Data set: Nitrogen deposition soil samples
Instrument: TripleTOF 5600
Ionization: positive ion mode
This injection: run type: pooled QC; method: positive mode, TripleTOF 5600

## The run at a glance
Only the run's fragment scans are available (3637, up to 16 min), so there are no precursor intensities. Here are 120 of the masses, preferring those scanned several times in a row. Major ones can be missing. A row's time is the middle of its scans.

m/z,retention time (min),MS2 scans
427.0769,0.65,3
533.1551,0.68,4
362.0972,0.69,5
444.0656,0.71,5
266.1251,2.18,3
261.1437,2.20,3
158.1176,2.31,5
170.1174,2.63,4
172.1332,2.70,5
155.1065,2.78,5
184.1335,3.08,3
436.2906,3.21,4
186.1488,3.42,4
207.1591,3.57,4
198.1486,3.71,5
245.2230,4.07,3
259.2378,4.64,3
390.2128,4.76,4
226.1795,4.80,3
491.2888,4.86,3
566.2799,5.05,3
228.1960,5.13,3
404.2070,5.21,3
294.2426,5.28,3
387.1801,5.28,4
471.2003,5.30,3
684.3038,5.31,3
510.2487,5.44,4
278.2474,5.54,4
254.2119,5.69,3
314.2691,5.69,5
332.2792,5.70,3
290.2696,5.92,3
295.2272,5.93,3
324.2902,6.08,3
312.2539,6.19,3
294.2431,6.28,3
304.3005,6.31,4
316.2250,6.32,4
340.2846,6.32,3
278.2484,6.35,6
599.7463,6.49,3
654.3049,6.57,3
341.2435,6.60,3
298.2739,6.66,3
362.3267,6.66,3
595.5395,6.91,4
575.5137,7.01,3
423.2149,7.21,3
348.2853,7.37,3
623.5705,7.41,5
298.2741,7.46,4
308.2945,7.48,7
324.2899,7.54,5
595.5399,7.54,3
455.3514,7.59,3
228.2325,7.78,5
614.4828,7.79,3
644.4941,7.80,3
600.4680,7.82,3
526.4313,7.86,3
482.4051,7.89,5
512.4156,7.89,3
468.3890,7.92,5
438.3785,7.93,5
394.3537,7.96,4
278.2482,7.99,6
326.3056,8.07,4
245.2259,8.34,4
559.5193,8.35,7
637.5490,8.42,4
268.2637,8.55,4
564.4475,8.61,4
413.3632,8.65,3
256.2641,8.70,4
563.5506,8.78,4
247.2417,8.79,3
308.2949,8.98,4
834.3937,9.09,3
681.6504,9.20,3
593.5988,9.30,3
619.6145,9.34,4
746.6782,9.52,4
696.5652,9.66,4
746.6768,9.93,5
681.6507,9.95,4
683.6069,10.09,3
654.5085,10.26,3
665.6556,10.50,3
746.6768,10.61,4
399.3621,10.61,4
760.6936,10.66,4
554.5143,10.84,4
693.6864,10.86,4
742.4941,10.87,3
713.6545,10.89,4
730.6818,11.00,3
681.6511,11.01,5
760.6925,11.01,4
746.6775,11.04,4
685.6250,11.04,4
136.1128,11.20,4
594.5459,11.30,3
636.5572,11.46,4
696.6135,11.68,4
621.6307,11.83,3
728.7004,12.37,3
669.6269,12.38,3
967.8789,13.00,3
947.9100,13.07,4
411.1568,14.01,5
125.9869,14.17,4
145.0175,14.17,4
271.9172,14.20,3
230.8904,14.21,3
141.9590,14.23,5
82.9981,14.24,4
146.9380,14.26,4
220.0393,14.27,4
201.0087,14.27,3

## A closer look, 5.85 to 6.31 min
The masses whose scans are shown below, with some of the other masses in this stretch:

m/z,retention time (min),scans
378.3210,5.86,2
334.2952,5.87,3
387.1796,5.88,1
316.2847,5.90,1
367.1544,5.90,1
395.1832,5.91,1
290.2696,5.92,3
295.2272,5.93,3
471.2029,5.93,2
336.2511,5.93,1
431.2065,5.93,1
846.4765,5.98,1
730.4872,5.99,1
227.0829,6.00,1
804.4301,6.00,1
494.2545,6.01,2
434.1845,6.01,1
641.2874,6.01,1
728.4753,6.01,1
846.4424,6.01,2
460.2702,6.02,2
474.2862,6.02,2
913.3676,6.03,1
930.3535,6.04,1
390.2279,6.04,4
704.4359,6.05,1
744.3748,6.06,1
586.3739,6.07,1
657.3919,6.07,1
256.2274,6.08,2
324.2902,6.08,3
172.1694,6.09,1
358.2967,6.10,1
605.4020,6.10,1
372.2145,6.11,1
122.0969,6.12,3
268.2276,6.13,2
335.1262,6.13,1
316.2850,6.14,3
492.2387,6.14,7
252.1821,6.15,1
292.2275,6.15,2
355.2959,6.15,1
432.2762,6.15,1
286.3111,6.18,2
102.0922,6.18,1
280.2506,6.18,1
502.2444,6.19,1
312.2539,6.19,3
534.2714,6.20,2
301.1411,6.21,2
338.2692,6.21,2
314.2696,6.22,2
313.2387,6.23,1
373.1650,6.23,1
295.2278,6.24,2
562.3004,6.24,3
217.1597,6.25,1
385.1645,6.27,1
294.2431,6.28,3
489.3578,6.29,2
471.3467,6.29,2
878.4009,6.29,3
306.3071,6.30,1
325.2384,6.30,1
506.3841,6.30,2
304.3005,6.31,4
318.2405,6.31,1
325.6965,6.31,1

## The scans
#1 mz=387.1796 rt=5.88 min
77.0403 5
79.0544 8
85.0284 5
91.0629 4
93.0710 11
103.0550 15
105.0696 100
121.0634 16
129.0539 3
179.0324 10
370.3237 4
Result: Ion C22H27O6+, likely [M+H]+ of C22H26O6; structure open.
Fragment ions: 79.0544 C6H7+; 85.0284 C4H5O2+; 93.0710 C7H9+; 103.0550 C8H7+; 105.0696 C8H9+
Structure candidates for C22H26O6 [M+H]+, most likely first: Cc1ccc(C2OC3COC(c4ccc(C)cc4)OC3C(C(O)CO)O2)cc1: 0.51; Cc1ccc(C2OCC(C3OC(c4ccc(C)cc4)OC3C(O)CO)O2)cc1: 0.05; Cc1ccc(C2OCC(C(O)C(O)C3COC(c4ccc(C)cc4)O3)O2)cc1: 0.04; something else: 0.40

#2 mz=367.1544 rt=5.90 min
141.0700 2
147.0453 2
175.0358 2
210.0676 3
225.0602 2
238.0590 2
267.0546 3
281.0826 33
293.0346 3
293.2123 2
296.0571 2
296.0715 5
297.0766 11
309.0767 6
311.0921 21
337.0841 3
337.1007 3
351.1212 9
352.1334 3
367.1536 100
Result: Ion formula probably C22H23O5+.
Fragment ions: 141.0700 C11H9+; 147.0453 C9H7O2+; 281.0826 C17H13O4+ loss of C5H10O; 297.0766 C17H13O5+ loss of C5H10; 309.0767 C18H13O5+ loss of C4H10; 311.0921 C18H15O5+ loss of C4H8; 351.1212 C21H19O5+ loss of CH4; 367.1536 precursor

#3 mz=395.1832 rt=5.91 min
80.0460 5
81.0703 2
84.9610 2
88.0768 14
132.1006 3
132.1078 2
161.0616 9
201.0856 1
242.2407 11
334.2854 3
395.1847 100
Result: Ion formula C22H28NaO5+; adduct and structure open. Another ion of the same compound would help confirm this.

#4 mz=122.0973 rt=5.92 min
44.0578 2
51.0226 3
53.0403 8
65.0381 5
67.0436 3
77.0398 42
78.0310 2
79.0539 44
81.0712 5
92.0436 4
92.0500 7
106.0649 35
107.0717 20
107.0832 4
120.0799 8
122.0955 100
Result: Ion C8H12N+, likely [M+H]+ of C8H11N; structure open. Class: Pyridines and derivatives.
Fragment ions: 51.0226 C4H3+ loss of C4H9N; 65.0381 C5H5+ loss of C3H7N; 77.0398 C6H5+ loss of C2H7N; 79.0539 C6H7+ loss of C2H5N; 81.0712 C6H9+ loss of C2H3N; 92.0500 C6H6N+ loss of C2H6; 106.0649 C7H8N+ loss of CH4; 122.0955 precursor
Structure candidates for C8H11N [M+H]+, most likely first: 2,4,6-Trimethylpyridine, Cc1cc(C)nc(C)c1: 0.28; 2,3,6-trimethylpyridine, Cc1ccc(C)c(C)n1: 0.06; 2,3,5-Trimethylpyridine, Cc1cnc(C)c(C)c1: 0.04; something else: 0.62

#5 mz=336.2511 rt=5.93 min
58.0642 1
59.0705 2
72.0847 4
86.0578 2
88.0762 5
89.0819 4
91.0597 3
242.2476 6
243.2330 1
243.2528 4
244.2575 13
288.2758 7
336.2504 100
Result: Small ions: 88.0762 C4H10NO+, 58.0642 C3H8N+.

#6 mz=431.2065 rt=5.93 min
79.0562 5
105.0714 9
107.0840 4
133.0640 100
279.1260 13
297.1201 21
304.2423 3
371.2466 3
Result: Ion formula probably C24H31O7+. A better scan would help confirm this.
Fragment ions: 133.0640 C9H9O+

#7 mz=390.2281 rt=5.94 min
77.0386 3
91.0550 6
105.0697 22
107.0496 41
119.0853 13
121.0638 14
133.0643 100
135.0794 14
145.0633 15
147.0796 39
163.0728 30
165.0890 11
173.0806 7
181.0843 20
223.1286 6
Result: Ion formula C22H32NO5+; adduct and structure open.
Fragment ions: 91.0550 C7H7+; 105.0697 C8H9+; 107.0496 C7H7O+; 119.0853 C9H11+; 121.0638 C8H9O+; 133.0643 C9H9O+; 135.0794 C9H11O+; 147.0796 C10H11O+; 173.0806 C8H13O4+

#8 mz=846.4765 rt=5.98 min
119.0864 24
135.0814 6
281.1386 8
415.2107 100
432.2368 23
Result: Small ions: 135.0814 C9H11O+, 119.0864 C9H11+.

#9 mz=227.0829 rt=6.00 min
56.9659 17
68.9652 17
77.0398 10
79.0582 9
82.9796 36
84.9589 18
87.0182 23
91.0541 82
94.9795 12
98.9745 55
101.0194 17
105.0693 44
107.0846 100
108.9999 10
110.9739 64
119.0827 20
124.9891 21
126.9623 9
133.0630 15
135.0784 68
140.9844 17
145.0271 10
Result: Small ions: 91.0541 C7H7+, 77.0398 C6H5+. Possible markers: 91.0541 (benzyl or tropylium).

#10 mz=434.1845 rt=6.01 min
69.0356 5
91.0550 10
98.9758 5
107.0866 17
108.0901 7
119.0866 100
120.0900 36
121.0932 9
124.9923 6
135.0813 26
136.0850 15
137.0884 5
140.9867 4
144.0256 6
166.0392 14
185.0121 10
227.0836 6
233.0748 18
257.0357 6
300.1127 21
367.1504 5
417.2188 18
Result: Small ions: 135.0813 C9H11O+, 119.0866 C9H11+, 107.0866 C8H11+, 91.0550 C7H7+.

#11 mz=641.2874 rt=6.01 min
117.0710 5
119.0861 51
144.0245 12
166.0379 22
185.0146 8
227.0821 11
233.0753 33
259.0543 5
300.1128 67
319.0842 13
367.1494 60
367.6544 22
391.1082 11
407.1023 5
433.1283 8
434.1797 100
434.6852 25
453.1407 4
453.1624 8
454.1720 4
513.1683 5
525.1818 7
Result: Small ions: 119.0861 C9H11+, 117.0710 C9H9+.

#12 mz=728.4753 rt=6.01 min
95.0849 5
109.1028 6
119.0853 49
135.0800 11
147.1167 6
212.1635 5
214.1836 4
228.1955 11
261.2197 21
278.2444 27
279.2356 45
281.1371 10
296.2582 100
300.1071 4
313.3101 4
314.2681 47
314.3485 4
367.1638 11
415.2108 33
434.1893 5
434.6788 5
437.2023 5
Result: Small ions: 147.1167 C11H15+, 119.0853 C9H11+.

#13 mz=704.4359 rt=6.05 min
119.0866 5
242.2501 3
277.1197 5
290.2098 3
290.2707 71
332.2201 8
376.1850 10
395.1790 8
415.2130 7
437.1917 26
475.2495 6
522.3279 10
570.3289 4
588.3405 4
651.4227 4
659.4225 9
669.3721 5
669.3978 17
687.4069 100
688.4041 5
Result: Neutral losses: NH3 to 687.4069, H2O + NH3 to 669.3978.

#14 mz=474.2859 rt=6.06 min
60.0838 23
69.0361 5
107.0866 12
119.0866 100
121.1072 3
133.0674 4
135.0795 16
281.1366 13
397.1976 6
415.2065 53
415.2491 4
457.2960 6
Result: Small ions: 119.0866 C9H11+, 107.0866 C8H11+.

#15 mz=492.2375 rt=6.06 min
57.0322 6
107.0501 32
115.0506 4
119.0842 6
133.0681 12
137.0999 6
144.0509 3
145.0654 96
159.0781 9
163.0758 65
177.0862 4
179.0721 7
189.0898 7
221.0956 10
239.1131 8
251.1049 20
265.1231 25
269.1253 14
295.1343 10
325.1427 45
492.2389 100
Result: Ion C29H34NO6+, likely [M+NH4]+ of C29H30O6; structure open.
Fragment ions: 107.0501 C7H7O+; 145.0654 C10H9O+; 163.0758 C10H11O2+; 189.0898 C12H13O2+; 221.0956 C16H13O+; 265.1231 C18H17O2+; 269.1253 C13H19NO5+•; 295.1343 C19H19O3+; 325.1427 C20H21O4+; 492.2389 precursor
Structure candidates for C29H30O6 [M+NH4]+, most likely first: CC(c1ccc(OCC2CO2)cc1)(c1ccc(OCC2CO2)cc1)c1ccc(OCC2CO2)cc1: 0.12; c1cc(OCC2CO2)ccc1Cc1ccc(OCC2CO2)c(Cc2ccc(OCC3CO3)cc2)c1: 0.05; something else: 0.83

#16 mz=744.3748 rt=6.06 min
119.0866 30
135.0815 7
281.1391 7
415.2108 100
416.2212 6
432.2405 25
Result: Small ions: 135.0815 C9H11O+, 119.0866 C9H11+. Candidate ion formulas, none certain: C43H54NO10+, score 0.14.

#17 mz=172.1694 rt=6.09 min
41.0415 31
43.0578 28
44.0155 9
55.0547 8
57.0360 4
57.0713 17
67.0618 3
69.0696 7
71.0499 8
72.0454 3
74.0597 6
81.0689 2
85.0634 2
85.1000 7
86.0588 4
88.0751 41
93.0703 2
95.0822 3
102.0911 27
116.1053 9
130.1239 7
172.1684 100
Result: Small ions: 130.1239 C7H16NO+, 88.0751 C4H10NO+, 85.1000 C6H13+, 74.0597 C3H8NO+, 72.0454 C3H6NO+, 71.0499 C4H7O+, 69.0696 C5H9+, 55.0547 C4H7+.

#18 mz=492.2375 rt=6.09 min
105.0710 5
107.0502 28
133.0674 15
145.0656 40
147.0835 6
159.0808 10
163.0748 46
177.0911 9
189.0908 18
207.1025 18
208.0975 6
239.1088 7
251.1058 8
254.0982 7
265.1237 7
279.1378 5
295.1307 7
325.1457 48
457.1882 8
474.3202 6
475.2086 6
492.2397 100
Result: Ion C29H34NO6+, likely [M+NH4]+ of C29H30O6; structure open.
Fragment ions: 105.0710 C8H9+; 107.0502 C7H7O+; 145.0656 C10H9O+; 159.0808 C11H11O+; 163.0748 C10H11O2+; 177.0911 C11H13O2+; 189.0908 C12H13O2+; 207.1025 C12H15O3+; 208.0975 C11H14NO3+; 239.1088 C16H15O2+; 251.1058 C17H15O2+; 254.0982 C19H12N+; 265.1237 C18H17O2+; 279.1378 C19H19O2+; 325.1457 C20H21O4+; 475.2086 C29H31O6+ loss of NH3; 492.2397 precursor
Structure candidates for C29H30O6 [M+NH4]+, most likely first: CC(c1ccc(OCC2CO2)cc1)(c1ccc(OCC2CO2)cc1)c1ccc(OCC2CO2)cc1: 0.12; c1cc(OCC2CO2)ccc1Cc1ccc(OCC2CO2)c(Cc2ccc(OCC3CO3)cc2)c1: 0.05; something else: 0.83

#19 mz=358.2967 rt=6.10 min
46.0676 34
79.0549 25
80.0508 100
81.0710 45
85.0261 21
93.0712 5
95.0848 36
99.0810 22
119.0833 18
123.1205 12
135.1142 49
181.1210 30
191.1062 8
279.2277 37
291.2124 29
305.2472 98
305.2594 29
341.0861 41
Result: Small ions: 93.0712 C7H9+, 81.0710 C6H9+, 80.0508 C5H6N+, 79.0549 C6H7+.

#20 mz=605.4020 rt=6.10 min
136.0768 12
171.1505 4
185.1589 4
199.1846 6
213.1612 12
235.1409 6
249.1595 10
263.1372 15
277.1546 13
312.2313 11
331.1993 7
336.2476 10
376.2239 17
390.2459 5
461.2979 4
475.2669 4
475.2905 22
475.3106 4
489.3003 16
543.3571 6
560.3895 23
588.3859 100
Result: Ion formula probably C31H53N6O6+.

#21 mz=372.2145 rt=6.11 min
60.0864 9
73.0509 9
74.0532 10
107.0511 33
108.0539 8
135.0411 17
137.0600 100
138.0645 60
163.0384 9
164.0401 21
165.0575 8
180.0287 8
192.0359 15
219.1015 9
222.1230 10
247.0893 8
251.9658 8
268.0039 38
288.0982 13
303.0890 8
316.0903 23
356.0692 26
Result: Unassigned.

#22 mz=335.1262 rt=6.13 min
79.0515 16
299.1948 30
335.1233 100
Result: Ion formula C19H20NaO4+; adduct and structure open. Another ion of the same compound would help confirm this.

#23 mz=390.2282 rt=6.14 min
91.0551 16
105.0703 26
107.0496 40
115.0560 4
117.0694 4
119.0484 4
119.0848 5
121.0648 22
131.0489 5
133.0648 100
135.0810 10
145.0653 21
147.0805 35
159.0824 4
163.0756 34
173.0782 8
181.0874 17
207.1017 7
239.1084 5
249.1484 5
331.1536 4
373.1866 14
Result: Ion formula C22H32NO5+; adduct and structure open.
Fragment ions: 91.0551 C7H7+; 105.0703 C8H9+; 107.0496 C7H7O+; 117.0694 C9H9+; 119.0848 C9H11+; 121.0648 C8H9O+; 131.0489 C9H7O+; 133.0648 C9H9O+; 135.0810 C9H11O+; 145.0653 C10H9O+; 147.0805 C10H11O+; 163.0756 C10H11O2+; 181.0874 C10H13O3+; 207.1017 C12H15O3+; 249.1484 C15H21O3+

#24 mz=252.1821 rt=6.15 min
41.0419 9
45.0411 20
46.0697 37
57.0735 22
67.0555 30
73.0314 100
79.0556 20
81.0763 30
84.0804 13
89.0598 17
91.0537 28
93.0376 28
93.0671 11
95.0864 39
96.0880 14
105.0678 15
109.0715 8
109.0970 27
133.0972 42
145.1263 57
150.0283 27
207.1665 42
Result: Ion formula probably C11H26NO5+. The call may need more than this one scan. Some main peaks are unassigned, so the spectrum may be mixed.

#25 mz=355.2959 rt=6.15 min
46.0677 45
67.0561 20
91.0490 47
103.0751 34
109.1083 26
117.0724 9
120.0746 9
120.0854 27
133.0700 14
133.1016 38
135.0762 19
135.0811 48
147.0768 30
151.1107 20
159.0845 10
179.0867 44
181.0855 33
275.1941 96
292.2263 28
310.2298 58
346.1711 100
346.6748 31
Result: Ion formula C20H39N2O3+; adduct and structure open. Another ion of the same compound would help confirm this.

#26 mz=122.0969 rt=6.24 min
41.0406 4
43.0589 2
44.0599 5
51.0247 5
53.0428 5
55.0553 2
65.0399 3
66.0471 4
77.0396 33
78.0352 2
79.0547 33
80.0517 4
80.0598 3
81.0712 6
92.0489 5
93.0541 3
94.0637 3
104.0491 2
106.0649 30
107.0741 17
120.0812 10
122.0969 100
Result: Ion C8H12N+, likely [M+H]+ of C8H11N; structure open. Class: Pyridines and derivatives.
Fragment ions: 55.0553 C4H7+ loss of C4H5N; 65.0399 C5H5+ loss of C3H7N; 77.0396 C6H5+ loss of C2H7N; 79.0547 C6H7+ loss of C2H5N; 81.0712 C6H9+ loss of C2H3N; 92.0489 C6H6N+ loss of C2H6; 106.0649 C7H8N+ loss of CH4; 107.0741 C7H9N+•; 122.0969 precursor
Structure candidates for C8H11N [M+H]+, most likely first: 2,4,6-Trimethylpyridine, Cc1cc(C)nc(C)c1: 0.28; 2,3,6-trimethylpyridine, Cc1ccc(C)c(C)n1: 0.06; 2,3,5-Trimethylpyridine, Cc1cnc(C)c(C)c1: 0.04; something else: 0.62

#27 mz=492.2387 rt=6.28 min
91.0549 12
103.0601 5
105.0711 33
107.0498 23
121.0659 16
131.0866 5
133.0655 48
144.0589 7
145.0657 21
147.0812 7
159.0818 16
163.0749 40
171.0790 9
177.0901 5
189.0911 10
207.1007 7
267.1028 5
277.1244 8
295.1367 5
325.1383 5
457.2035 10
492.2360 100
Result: Ion C29H34NO6+, likely [M+NH4]+ of C29H30O6; structure open.
Fragment ions: 91.0549 C7H7+; 105.0711 C8H9+; 107.0498 C7H7O+; 121.0659 C8H9O+; 131.0866 C10H11+; 133.0655 C9H9O+; 145.0657 C10H9O+; 147.0812 C10H11O+; 159.0818 C11H11O+; 163.0749 C10H11O2+; 177.0901 C11H13O2+; 189.0911 C12H13O2+; 207.1007 C12H15O3+; 267.1028 C17H15O3+; 277.1244 C19H17O2+; 457.2035 C29H29O5+ loss of H2O + NH3; 492.2360 precursor
Structure candidates for C29H30O6 [M+NH4]+, most likely first: c1ccc(OCC2CO2)c(Cc2cccc(Cc3ccccc3OCC3CO3)c2OCC2CO2)c1: 0.09; CC(c1ccc(OCC2CO2)cc1)(c1ccc(OCC2CO2)cc1)c1ccc(OCC2CO2)cc1: 0.06; c1cc(OCC2CO2)ccc1Cc1ccc(Cc2ccc(OCC3CO3)cc2)c(OCC2CO2)c1: 0.04; something else: 0.81

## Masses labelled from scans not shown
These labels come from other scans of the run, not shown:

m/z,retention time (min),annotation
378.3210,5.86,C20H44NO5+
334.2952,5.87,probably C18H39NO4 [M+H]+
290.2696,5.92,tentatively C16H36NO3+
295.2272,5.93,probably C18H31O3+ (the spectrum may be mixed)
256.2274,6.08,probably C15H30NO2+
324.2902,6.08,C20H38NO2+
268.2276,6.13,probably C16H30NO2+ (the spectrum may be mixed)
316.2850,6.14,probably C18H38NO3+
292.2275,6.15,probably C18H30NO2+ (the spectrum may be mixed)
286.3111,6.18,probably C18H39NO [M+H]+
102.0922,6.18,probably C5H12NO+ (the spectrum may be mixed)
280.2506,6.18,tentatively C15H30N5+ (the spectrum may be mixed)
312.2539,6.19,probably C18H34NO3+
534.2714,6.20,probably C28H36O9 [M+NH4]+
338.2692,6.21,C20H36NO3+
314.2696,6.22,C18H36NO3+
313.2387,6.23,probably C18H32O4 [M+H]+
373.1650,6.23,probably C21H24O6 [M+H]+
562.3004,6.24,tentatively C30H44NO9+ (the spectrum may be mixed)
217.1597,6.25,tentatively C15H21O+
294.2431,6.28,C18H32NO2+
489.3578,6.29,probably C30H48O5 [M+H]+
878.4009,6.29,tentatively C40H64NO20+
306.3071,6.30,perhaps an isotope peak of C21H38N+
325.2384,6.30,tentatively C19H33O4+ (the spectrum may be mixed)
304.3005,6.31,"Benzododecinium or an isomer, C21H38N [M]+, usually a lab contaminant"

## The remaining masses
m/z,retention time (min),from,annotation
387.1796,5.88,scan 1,probably C22H26O6 [M+H]+
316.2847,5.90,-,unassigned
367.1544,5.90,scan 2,tentatively C22H23O5+
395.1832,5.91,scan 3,probably C22H28NaO5+
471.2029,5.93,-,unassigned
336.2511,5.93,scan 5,unassigned
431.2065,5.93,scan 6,tentatively C24H31O7+
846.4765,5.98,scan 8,unassigned
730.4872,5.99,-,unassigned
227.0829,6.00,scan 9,unassigned
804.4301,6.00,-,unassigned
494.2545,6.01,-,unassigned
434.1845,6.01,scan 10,unassigned
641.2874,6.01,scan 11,unassigned
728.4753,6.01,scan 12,unassigned
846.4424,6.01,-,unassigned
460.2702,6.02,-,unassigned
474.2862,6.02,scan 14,unassigned
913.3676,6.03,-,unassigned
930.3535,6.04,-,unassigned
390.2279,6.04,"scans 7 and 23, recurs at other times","C22H32NO5+ (perhaps background, or a peak's tail)"
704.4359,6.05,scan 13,unassigned
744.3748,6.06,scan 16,unassigned
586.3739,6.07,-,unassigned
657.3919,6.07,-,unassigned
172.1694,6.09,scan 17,unassigned
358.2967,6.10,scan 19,unassigned
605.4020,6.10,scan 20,tentatively C31H53N6O6+
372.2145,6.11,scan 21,unassigned
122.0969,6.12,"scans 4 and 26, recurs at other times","probably C8H11N [M+H]+ (perhaps background, or a peak's tail)"
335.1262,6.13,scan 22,probably C19H20NaO4+
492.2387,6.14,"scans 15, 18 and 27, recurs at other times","probably C29H30O6 [M+NH4]+ (perhaps background, or a peak's tail)"
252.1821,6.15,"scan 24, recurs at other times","tentatively C11H26NO5+ (the spectrum may be mixed) (perhaps background, or a peak's tail)"
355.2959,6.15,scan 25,probably C20H39N2O3+
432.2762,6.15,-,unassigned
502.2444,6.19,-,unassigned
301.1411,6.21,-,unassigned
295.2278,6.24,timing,probably [M+H-H2O]+ of the molecule that gives 313.2387 (C18H32O4)
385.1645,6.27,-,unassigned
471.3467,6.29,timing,probably [M+H-H2O]+ of the molecule that gives 489.3578 (C30H48O5)
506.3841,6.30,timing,probably [M+NH4]+ of the molecule that gives 489.3578 (C30H48O5)
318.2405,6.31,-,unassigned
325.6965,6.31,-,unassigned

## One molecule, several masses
- At 6.23 min, 2 masses probably come from one molecule, C18H32O4: 313.2387 [M+H]+ and 295.2278 [M+H-H2O]+.
- At 6.29 min, 3 masses probably come from one molecule, C30H48O5: 489.3578 [M+H]+, 506.3841 [M+NH4]+ and 471.3467 [M+H-H2O]+.